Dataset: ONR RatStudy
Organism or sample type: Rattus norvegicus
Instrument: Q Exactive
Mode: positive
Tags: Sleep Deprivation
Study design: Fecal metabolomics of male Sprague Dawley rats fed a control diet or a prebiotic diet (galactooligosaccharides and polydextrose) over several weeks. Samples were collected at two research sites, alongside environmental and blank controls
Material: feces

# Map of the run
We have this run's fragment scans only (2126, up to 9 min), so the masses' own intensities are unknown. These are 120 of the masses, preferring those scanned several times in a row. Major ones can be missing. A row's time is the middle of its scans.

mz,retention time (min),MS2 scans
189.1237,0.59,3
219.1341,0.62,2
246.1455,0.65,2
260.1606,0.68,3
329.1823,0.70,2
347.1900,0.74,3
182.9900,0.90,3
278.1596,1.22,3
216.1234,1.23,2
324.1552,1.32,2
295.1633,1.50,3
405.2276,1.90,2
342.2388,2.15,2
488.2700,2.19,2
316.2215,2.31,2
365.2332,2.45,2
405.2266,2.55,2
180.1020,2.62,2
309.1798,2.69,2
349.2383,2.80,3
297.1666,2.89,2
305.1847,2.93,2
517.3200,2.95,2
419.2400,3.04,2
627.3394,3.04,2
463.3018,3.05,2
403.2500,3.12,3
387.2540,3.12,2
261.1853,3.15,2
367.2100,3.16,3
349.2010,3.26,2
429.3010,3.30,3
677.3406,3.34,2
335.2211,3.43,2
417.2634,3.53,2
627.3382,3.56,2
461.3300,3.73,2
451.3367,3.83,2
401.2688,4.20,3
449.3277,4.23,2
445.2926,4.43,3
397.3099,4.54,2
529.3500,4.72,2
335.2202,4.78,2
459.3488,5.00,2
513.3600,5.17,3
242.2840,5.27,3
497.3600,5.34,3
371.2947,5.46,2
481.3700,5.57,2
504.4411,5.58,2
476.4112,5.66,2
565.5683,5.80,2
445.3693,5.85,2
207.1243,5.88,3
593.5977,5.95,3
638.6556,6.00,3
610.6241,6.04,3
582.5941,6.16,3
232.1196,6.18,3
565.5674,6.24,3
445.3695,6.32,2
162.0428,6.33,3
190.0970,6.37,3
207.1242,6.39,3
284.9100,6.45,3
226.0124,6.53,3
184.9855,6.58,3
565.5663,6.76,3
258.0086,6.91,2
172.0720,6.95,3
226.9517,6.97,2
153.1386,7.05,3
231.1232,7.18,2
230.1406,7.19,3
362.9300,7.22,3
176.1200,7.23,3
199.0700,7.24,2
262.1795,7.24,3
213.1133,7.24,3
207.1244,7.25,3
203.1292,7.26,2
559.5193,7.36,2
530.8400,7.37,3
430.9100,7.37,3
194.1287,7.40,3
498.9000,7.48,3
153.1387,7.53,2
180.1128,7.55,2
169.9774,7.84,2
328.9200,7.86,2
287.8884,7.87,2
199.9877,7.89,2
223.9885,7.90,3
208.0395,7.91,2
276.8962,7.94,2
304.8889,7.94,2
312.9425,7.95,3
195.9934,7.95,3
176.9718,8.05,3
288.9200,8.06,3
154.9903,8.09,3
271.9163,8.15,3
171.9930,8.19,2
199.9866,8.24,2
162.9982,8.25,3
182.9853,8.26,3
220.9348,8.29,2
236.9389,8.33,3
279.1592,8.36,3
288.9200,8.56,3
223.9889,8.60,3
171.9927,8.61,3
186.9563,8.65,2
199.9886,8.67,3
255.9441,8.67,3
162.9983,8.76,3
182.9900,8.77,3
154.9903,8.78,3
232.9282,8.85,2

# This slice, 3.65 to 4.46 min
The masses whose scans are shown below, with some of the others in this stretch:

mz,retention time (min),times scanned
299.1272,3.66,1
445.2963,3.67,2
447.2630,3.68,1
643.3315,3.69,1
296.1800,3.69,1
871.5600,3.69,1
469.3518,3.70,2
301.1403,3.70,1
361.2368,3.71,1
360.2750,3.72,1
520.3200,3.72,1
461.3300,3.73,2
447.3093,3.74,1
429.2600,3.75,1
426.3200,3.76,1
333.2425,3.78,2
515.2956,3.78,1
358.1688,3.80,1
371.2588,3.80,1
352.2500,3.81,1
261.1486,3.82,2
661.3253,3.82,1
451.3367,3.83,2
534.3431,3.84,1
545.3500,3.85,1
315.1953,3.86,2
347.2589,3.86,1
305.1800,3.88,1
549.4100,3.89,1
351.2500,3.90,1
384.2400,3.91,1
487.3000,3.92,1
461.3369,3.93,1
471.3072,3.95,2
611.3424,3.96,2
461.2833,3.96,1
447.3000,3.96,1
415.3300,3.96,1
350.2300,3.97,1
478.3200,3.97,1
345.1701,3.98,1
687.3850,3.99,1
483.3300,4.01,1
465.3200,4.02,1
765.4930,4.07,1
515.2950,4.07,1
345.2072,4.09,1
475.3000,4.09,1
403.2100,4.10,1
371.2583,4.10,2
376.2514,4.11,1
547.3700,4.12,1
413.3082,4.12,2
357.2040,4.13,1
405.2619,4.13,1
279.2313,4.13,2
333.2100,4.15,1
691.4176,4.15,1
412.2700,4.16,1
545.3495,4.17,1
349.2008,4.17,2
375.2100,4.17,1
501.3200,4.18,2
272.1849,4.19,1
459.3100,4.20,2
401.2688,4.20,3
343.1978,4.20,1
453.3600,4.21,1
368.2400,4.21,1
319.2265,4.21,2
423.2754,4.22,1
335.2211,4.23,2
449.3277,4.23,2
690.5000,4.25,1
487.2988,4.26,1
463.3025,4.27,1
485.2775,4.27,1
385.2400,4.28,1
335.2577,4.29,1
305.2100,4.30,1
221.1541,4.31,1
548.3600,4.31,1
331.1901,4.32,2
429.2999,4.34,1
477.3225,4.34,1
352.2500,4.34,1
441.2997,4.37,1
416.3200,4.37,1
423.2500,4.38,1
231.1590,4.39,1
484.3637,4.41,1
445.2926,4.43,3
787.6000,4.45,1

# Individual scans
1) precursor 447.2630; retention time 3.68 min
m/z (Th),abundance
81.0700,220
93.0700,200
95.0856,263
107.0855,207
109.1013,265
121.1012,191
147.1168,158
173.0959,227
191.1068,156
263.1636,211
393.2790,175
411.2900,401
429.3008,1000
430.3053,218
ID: Low-mass fragments fit 109.1013 C8H13+, 107.0855 C8H11+, 95.0856 C7H11+, 93.0700 C7H9+, 81.0700 C6H9+. No confident formula. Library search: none.

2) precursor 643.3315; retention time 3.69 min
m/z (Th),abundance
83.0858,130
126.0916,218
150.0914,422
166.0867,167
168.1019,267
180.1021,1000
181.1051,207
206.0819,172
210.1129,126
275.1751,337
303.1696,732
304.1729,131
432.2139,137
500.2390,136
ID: Tentative composition C33H47N4O9+. This scan alone may not settle the call. Confidence 0.61.

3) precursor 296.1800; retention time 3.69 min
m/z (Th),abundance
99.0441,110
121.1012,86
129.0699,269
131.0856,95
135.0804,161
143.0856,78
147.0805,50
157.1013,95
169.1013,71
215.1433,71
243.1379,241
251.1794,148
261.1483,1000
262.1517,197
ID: Low-mass fragments fit 131.0856 C10H11+, 121.1012 C9H13+. No confident formula. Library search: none.

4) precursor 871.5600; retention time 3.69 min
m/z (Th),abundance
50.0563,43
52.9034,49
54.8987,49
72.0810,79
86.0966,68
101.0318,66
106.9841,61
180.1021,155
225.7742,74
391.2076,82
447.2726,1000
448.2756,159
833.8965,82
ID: C48H80NaO12+; most likely C24H40O6 as [2M+Na]+. No structure assigned. Another ion of the same compound would help confirm this. Confidence 0.71.

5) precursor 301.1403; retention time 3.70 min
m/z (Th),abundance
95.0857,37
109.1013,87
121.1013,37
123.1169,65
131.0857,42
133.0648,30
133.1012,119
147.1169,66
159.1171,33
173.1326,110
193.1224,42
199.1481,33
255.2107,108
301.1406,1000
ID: C16H22NaO4+; most likely C16H22O4 as [M+Na]+. No structure assigned. Confidence 0.74.
Candidates for C16H22O4 [M+Na]+, with the chance of each: 22% Dibutyl phthalate, CCCCOC(=O)c1ccccc1C(=O)OCCCC; 8% Diisobutyl phthalate, CC(C)COC(=O)c1ccccc1C(=O)OCC(C)C; 6% Dibutyl terephthalate, CCCCOC(=O)c1ccc(C(=O)OCCCC)cc1; 64% none of these

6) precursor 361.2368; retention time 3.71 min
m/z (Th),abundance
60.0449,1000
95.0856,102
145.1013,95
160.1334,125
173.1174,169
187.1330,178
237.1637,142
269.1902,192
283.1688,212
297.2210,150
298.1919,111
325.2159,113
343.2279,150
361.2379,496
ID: Precursor loses H2O to 343.2279, 2 H2O to 325.2159, CH2O2 + H2O to 297.2210. Tentative composition C22H33O4+. This scan alone may not settle the call. Confidence 0.85.

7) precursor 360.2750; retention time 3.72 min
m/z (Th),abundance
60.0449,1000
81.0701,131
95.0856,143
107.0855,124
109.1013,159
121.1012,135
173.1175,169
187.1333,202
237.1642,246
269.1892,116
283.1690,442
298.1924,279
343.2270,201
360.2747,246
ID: Low-mass fragments fit 121.1012 C9H13+, 109.1013 C8H13+, 95.0856 C7H11+, 81.0701 C6H9+, 60.0449 C2H6NO+. No confident formula. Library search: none.

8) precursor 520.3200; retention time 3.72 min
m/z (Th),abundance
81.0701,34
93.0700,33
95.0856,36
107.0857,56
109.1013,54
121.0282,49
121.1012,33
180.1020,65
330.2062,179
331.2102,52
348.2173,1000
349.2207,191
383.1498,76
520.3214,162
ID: Low-mass fragments fit 109.1013 C8H13+, 107.0857 C8H11+. Formula candidates: C28H46N3O4S+, score 0.44. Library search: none.

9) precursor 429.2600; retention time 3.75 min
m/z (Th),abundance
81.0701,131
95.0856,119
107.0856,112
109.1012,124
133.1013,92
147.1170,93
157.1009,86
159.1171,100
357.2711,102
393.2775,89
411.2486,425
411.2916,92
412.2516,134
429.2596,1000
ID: Precursor loses H2O to 411.2486. C24H38NaO5+; most likely C24H38O5 as [M+Na]+. No structure assigned. Confidence 0.77.
Candidates for C24H38O5 [M+Na]+, with the chance of each: 18% 3beta,7alpha,12alpha-Trihydroxychol-5-en-24-oic Acid, CC(CCC(=O)O)C1CCC2C3C(O)C=C4CC(O)CCC4(C)C3CC(O)C12C; 82% none of these

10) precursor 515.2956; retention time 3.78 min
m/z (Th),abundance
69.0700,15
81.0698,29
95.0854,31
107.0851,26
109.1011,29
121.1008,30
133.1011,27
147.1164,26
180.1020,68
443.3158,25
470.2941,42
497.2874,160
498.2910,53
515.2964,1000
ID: Precursor loses H2O to 497.2874. Low-mass fragments fit 133.1011 C10H13+, 121.1008 C9H13+, 109.1011 C8H13+, 95.0854 C7H11+, 81.0698 C6H9+. Formula candidates: C25H43N2O9+, score 0.81. Top candidate: [M+H]+ of C25H42N2O9. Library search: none.

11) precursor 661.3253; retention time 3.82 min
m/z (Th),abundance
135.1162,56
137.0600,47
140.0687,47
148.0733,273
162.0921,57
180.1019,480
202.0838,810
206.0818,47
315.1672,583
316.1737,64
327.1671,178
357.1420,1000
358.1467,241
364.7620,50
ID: C34H46N4NaO8+; most likely C34H46N4O8 as [M+Na]+. No structure assigned. Confidence 0.77. Class: Tetrapyrroles and derivatives.

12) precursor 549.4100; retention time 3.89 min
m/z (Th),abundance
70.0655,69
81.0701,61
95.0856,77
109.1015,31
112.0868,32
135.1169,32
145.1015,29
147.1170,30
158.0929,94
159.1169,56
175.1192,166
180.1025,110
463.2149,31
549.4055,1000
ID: Low-mass fragments fit 159.1169 C12H15+, 135.1169 C10H15+, 95.0856 C7H11+, 81.0701 C6H9+, 70.0655 C4H8N+. Often a marker: 70.0655 (proline immonium); isomers are possible. Formula candidates: C28H57N2O8+, score 0.16. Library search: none.

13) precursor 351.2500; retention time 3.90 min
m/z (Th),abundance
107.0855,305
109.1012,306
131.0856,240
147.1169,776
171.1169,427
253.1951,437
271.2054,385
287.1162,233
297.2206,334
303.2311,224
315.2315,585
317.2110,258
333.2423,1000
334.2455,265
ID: Low-mass fragments fit 147.1169 C11H15+, 131.0856 C10H11+, 109.1012 C8H13+, 107.0855 C8H11+. Formula candidates: C19H36NaO4+, score 0.22. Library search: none.

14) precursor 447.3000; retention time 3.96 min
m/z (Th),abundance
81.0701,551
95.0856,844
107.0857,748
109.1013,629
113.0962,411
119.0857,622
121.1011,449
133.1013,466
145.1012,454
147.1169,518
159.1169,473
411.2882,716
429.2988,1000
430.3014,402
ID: Low-mass fragments fit 119.0857 C9H11+, 109.1013 C8H13+, 107.0857 C8H11+, 95.0856 C7H11+, 81.0701 C6H9+. No confident formula. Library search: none.

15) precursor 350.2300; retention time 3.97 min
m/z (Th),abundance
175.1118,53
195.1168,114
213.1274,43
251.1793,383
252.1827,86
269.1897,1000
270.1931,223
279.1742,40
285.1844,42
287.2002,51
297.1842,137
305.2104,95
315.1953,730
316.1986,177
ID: [M+NH4]+ of C20H28O4; a weak lead is CC(C)(O)c1ccc2c(c1)C(O)CC1C(C)(C(=O)O)CCCC21C or something close to it. Confidence 0.65.
Candidates for C20H28O4 [M+NH4]+, with the chance of each: 28% CC(C)(O)c1ccc2c(c1)C(O)CC1C(C)(C(=O)O)CCCC21C; 12% CC(CO)c1ccc2c(c1)C(O)CC1C(C)(C(=O)O)CCCC21C; 5% 1beta,7beta-Dihydroxydehydroabietic acid, CC(C)c1ccc2c(c1)C(O)CC1C(C)(C(=O)O)CCC(O)C21C; 3% CC(C)(O)c1ccc2c(c1)CCC1C(C)(C(=O)O)CCC(O)C21C; 3% CC(O)(CO)c1ccc2c(c1)CCC1C(C)(C(=O)O)CCCC21C; 49% none of these

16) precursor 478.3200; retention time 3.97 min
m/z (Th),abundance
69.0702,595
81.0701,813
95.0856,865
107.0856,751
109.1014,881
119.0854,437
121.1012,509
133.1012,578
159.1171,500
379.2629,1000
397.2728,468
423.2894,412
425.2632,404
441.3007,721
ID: Tentative composition C27H44NO6+. This scan alone may not settle the call. Confidence 0.71.

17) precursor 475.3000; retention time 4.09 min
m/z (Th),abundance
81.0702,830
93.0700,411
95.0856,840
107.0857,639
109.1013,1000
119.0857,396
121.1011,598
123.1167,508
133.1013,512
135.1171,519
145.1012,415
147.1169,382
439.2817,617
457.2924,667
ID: Low-mass fragments fit 121.1011 C9H13+, 109.1013 C8H13+, 107.0857 C8H11+, 95.0856 C7H11+, 81.0702 C6H9+. Formula candidates: C23H43N2O8+, score 0.40. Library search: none.

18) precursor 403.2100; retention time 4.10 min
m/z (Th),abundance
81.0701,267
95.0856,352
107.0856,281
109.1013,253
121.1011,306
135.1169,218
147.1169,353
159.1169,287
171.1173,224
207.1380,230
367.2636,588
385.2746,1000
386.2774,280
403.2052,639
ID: Low-mass fragments fit 159.1169 C12H15+, 147.1169 C11H15+, 121.1011 C9H13+, 107.0856 C8H11+, 95.0856 C7H11+. No confident formula. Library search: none.

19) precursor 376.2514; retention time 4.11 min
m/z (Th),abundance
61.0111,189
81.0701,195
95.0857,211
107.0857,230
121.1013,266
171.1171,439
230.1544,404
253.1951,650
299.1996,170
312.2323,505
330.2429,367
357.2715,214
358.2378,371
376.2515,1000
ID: C22H34NO4+; most likely C22H33NO4 as [M+H]+. No structure assigned. Confidence 0.80.

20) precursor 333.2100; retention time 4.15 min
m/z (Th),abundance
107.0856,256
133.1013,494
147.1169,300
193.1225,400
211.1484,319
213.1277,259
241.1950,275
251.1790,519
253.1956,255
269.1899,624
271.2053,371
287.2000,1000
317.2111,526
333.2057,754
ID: Low-mass fragments fit 147.1169 C11H15+, 133.1013 C10H13+, 107.0856 C8H11+. No confident formula. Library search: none.

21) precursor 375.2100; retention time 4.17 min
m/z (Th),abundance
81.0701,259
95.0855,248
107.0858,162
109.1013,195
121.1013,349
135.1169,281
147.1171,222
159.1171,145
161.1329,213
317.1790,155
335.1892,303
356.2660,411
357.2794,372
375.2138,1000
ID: Low-mass fragments fit 147.1171 C11H15+, 135.1169 C10H15+, 121.1013 C9H13+, 95.0855 C7H11+, 81.0701 C6H9+. No confident formula. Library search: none.

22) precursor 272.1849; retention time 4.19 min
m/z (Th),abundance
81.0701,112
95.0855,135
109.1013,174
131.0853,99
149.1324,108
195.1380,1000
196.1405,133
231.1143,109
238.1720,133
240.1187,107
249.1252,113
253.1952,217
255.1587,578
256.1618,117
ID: Precursor loses NH3 to 255.1587. Tentative composition C14H26NO4+. Confidence 0.80.

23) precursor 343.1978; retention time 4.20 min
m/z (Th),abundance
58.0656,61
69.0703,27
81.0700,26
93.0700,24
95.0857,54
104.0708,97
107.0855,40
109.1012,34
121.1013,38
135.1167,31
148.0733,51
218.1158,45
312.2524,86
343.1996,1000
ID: Tentative composition C15H27N4O5+. The call may need more than this one scan. Confidence 0.53.
Candidates for C15H26N4O5 [M+H]+, with the chance of each: 12% Val-Pro-Gln, CC(C)C(N)C(=O)N1CCCC1C(=O)NC(CCC(N)=O)C(=O)O; 88% none of these

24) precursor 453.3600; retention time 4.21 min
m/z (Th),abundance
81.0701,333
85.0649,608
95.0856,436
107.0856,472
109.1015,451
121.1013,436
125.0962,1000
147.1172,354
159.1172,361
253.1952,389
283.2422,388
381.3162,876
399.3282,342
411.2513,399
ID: Precursor loses 3 H2O to 399.3282. [M+H]+ of C27H48O5; a weak lead is 5beta-Bufol, CC(CCCC(C)(O)CO)C1CCC2C3C(O)CC4CC(O)CCC4(C)C3CC(O)C12C or something close to it. Confidence 0.56. Class: Steroids and steroid derivatives.

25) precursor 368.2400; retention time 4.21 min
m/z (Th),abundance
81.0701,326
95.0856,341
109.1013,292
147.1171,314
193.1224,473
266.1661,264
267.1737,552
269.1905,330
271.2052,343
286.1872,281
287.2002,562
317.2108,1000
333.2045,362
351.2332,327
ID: Precursor loses H2O + NH3 to 333.2045. Low-mass fragments fit 147.1171 C11H15+, 109.1013 C8H13+, 95.0856 C7H11+, 81.0701 C6H9+. No confident formula. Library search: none.

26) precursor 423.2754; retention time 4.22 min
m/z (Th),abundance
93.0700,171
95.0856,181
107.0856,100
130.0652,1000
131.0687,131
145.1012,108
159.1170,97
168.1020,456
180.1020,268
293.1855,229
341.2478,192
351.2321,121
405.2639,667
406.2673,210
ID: Precursor loses H2O to 405.2639. The ion is C24H39O6+. This scan alone may not settle the call. Much of the strong signal is not assigned to this ion.

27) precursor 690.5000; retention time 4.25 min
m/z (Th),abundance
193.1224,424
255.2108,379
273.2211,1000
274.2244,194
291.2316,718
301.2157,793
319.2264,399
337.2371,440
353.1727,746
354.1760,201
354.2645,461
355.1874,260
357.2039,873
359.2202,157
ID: No confident formula. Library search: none.

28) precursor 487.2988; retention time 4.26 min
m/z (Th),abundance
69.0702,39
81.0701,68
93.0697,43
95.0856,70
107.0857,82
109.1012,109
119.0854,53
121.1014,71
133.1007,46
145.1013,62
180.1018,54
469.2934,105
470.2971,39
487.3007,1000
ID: Low-mass fragments fit 121.1014 C9H13+, 109.1012 C8H13+, 107.0857 C8H11+, 95.0856 C7H11+, 81.0701 C6H9+. No confident formula. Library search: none.

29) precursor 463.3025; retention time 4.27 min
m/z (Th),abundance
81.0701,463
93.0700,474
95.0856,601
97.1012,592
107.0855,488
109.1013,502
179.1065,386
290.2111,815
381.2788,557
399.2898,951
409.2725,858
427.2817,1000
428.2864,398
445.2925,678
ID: Precursor loses H2O to 445.2925, 2 H2O to 427.2817, 3 H2O to 409.2725. Tentative composition C27H43O6+. Another ion of the same compound would help confirm this. Confidence 0.51.

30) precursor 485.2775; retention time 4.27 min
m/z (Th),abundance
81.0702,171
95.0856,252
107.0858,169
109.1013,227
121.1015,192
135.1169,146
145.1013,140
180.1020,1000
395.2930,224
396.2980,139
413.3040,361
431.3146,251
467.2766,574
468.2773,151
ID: Low-mass fragments fit 121.1015 C9H13+, 109.1013 C8H13+, 107.0858 C8H11+, 95.0856 C7H11+, 81.0702 C6H9+. No confident formula. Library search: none.

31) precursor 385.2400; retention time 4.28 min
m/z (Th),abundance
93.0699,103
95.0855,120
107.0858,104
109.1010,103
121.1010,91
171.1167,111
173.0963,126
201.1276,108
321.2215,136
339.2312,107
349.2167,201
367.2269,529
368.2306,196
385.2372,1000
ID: The ion is C24H33O4+. Confidence 0.94. Class: Steroids and steroid derivatives. This scan alone may not settle the call.
Candidates for C24H32O4 [M+H]+, with the chance of each: 20% CC(CCC(=O)O)C1CCC2C3C=CC4=CC(=O)CCC4(C)C3CC(=O)C12C; 8% CC12CCC3C(CCC4=CC(=O)CCC43C)C1=CCC2C(C=O)CCC(=O)O; 72% none of these

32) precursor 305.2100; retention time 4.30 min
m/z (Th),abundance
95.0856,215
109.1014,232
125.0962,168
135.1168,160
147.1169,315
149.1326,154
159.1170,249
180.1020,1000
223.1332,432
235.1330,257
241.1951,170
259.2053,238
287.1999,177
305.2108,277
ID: Precursor loses H2O to 287.1999, CH2O2 to 259.2053, CH2O2 + H2O to 241.1951. C19H29O3+; most likely C19H28O3 as [M+H]+. No structure assigned. Confidence 0.88.

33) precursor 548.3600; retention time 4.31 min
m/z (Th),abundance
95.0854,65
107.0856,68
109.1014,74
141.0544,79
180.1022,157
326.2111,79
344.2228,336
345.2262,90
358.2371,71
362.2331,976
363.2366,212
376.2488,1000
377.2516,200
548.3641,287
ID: Low-mass fragments fit 109.1014 C8H13+, 107.0856 C8H11+, 95.0854 C7H11+. Formula candidates: C31H50NO7+, score 0.52. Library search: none.

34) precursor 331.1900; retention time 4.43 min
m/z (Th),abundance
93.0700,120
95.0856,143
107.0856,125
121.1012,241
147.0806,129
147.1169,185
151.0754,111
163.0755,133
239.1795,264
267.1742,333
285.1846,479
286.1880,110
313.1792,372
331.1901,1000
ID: The ion is C20H27O4+. Confidence 1.00.

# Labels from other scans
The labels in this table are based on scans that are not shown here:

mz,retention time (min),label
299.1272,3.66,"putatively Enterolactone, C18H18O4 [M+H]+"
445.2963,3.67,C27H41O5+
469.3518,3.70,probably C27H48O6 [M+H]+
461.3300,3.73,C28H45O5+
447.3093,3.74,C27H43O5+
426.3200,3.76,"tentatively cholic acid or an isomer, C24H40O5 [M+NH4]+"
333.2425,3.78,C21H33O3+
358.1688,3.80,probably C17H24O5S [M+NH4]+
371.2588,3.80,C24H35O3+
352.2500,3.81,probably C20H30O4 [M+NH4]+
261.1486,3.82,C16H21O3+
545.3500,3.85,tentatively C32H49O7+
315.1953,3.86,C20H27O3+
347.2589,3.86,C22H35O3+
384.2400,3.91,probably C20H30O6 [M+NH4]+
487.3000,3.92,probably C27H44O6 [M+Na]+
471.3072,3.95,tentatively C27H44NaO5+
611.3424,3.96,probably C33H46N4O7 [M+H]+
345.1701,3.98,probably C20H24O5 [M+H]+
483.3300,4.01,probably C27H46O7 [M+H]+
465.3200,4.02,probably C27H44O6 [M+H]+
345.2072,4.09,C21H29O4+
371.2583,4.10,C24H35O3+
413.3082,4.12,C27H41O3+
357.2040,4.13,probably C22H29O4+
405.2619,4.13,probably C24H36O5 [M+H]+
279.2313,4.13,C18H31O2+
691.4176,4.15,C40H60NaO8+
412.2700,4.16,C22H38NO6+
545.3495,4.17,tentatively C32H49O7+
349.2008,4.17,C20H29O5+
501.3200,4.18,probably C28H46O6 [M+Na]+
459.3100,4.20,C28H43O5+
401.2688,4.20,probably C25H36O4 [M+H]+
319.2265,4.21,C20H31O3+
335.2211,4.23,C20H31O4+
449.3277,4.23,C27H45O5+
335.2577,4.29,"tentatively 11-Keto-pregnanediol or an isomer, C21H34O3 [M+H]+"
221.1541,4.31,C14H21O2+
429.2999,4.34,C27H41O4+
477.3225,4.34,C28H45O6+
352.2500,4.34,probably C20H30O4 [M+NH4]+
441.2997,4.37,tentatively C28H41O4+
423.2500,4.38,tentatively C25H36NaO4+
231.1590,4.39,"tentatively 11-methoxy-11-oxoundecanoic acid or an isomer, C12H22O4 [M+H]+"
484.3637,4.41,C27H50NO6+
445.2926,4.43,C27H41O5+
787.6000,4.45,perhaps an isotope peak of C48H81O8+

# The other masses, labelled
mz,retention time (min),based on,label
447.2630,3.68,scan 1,not assigned
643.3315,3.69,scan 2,tentatively C33H47N4O9+
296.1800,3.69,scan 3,not assigned
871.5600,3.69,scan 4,probably C24H40O6 [2M+Na]+
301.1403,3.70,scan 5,probably C16H22O4 [M+Na]+
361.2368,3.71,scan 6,tentatively C22H33O4+
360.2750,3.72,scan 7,not assigned
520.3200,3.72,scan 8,not assigned
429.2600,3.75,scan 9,probably C24H38O5 [M+Na]+
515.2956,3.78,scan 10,not assigned
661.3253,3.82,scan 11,probably C34H46N4O8 [M+Na]+
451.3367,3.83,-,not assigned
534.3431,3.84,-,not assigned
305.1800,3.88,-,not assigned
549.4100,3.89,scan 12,not assigned
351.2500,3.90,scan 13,not assigned
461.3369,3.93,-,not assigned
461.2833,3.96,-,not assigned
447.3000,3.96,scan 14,not assigned
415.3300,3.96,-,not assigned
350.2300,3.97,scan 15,"tentatively CC(C)(O)c1ccc2c(c1)C(O)CC1C(C)(C(=O)O)CCCC21C or an isomer, C20H28O4 [M+NH4]+"
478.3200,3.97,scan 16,tentatively C27H44NO6+
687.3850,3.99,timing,probably [2M+Na]+ of the molecule that gives 350.2300 (C20H28O4)
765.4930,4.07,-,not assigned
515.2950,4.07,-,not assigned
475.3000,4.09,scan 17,not assigned
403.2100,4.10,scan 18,not assigned
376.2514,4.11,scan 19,probably C22H33NO4 [M+H]+
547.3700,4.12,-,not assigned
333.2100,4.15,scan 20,not assigned
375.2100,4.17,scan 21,not assigned
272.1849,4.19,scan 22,tentatively C14H26NO4+
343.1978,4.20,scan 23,tentatively C15H27N4O5+
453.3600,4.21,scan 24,"tentatively 5beta-Bufol or an isomer, C27H48O5 [M+H]+"
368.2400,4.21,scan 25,not assigned
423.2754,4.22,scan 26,probably C24H39O6+ (the spectrum may be mixed)
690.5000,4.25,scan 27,not assigned
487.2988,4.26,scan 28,not assigned
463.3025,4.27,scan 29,tentatively C27H43O6+
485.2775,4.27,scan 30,not assigned
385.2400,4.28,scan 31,probably C24H33O4+
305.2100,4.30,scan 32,probably C19H28O3 [M+H]+
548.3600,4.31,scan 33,not assigned
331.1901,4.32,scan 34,C20H27O4+
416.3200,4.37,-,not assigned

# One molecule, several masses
- At 3.97 min, 2 masses probably come from one molecule, tentatively CC(C)(O)c1ccc2c(c1)C(O)CC1C(C)(C(=O)O)CCCC21C or an isomer (C20H28O4): 350.2300 [M+NH4]+ and 687.3850 [2M+Na]+.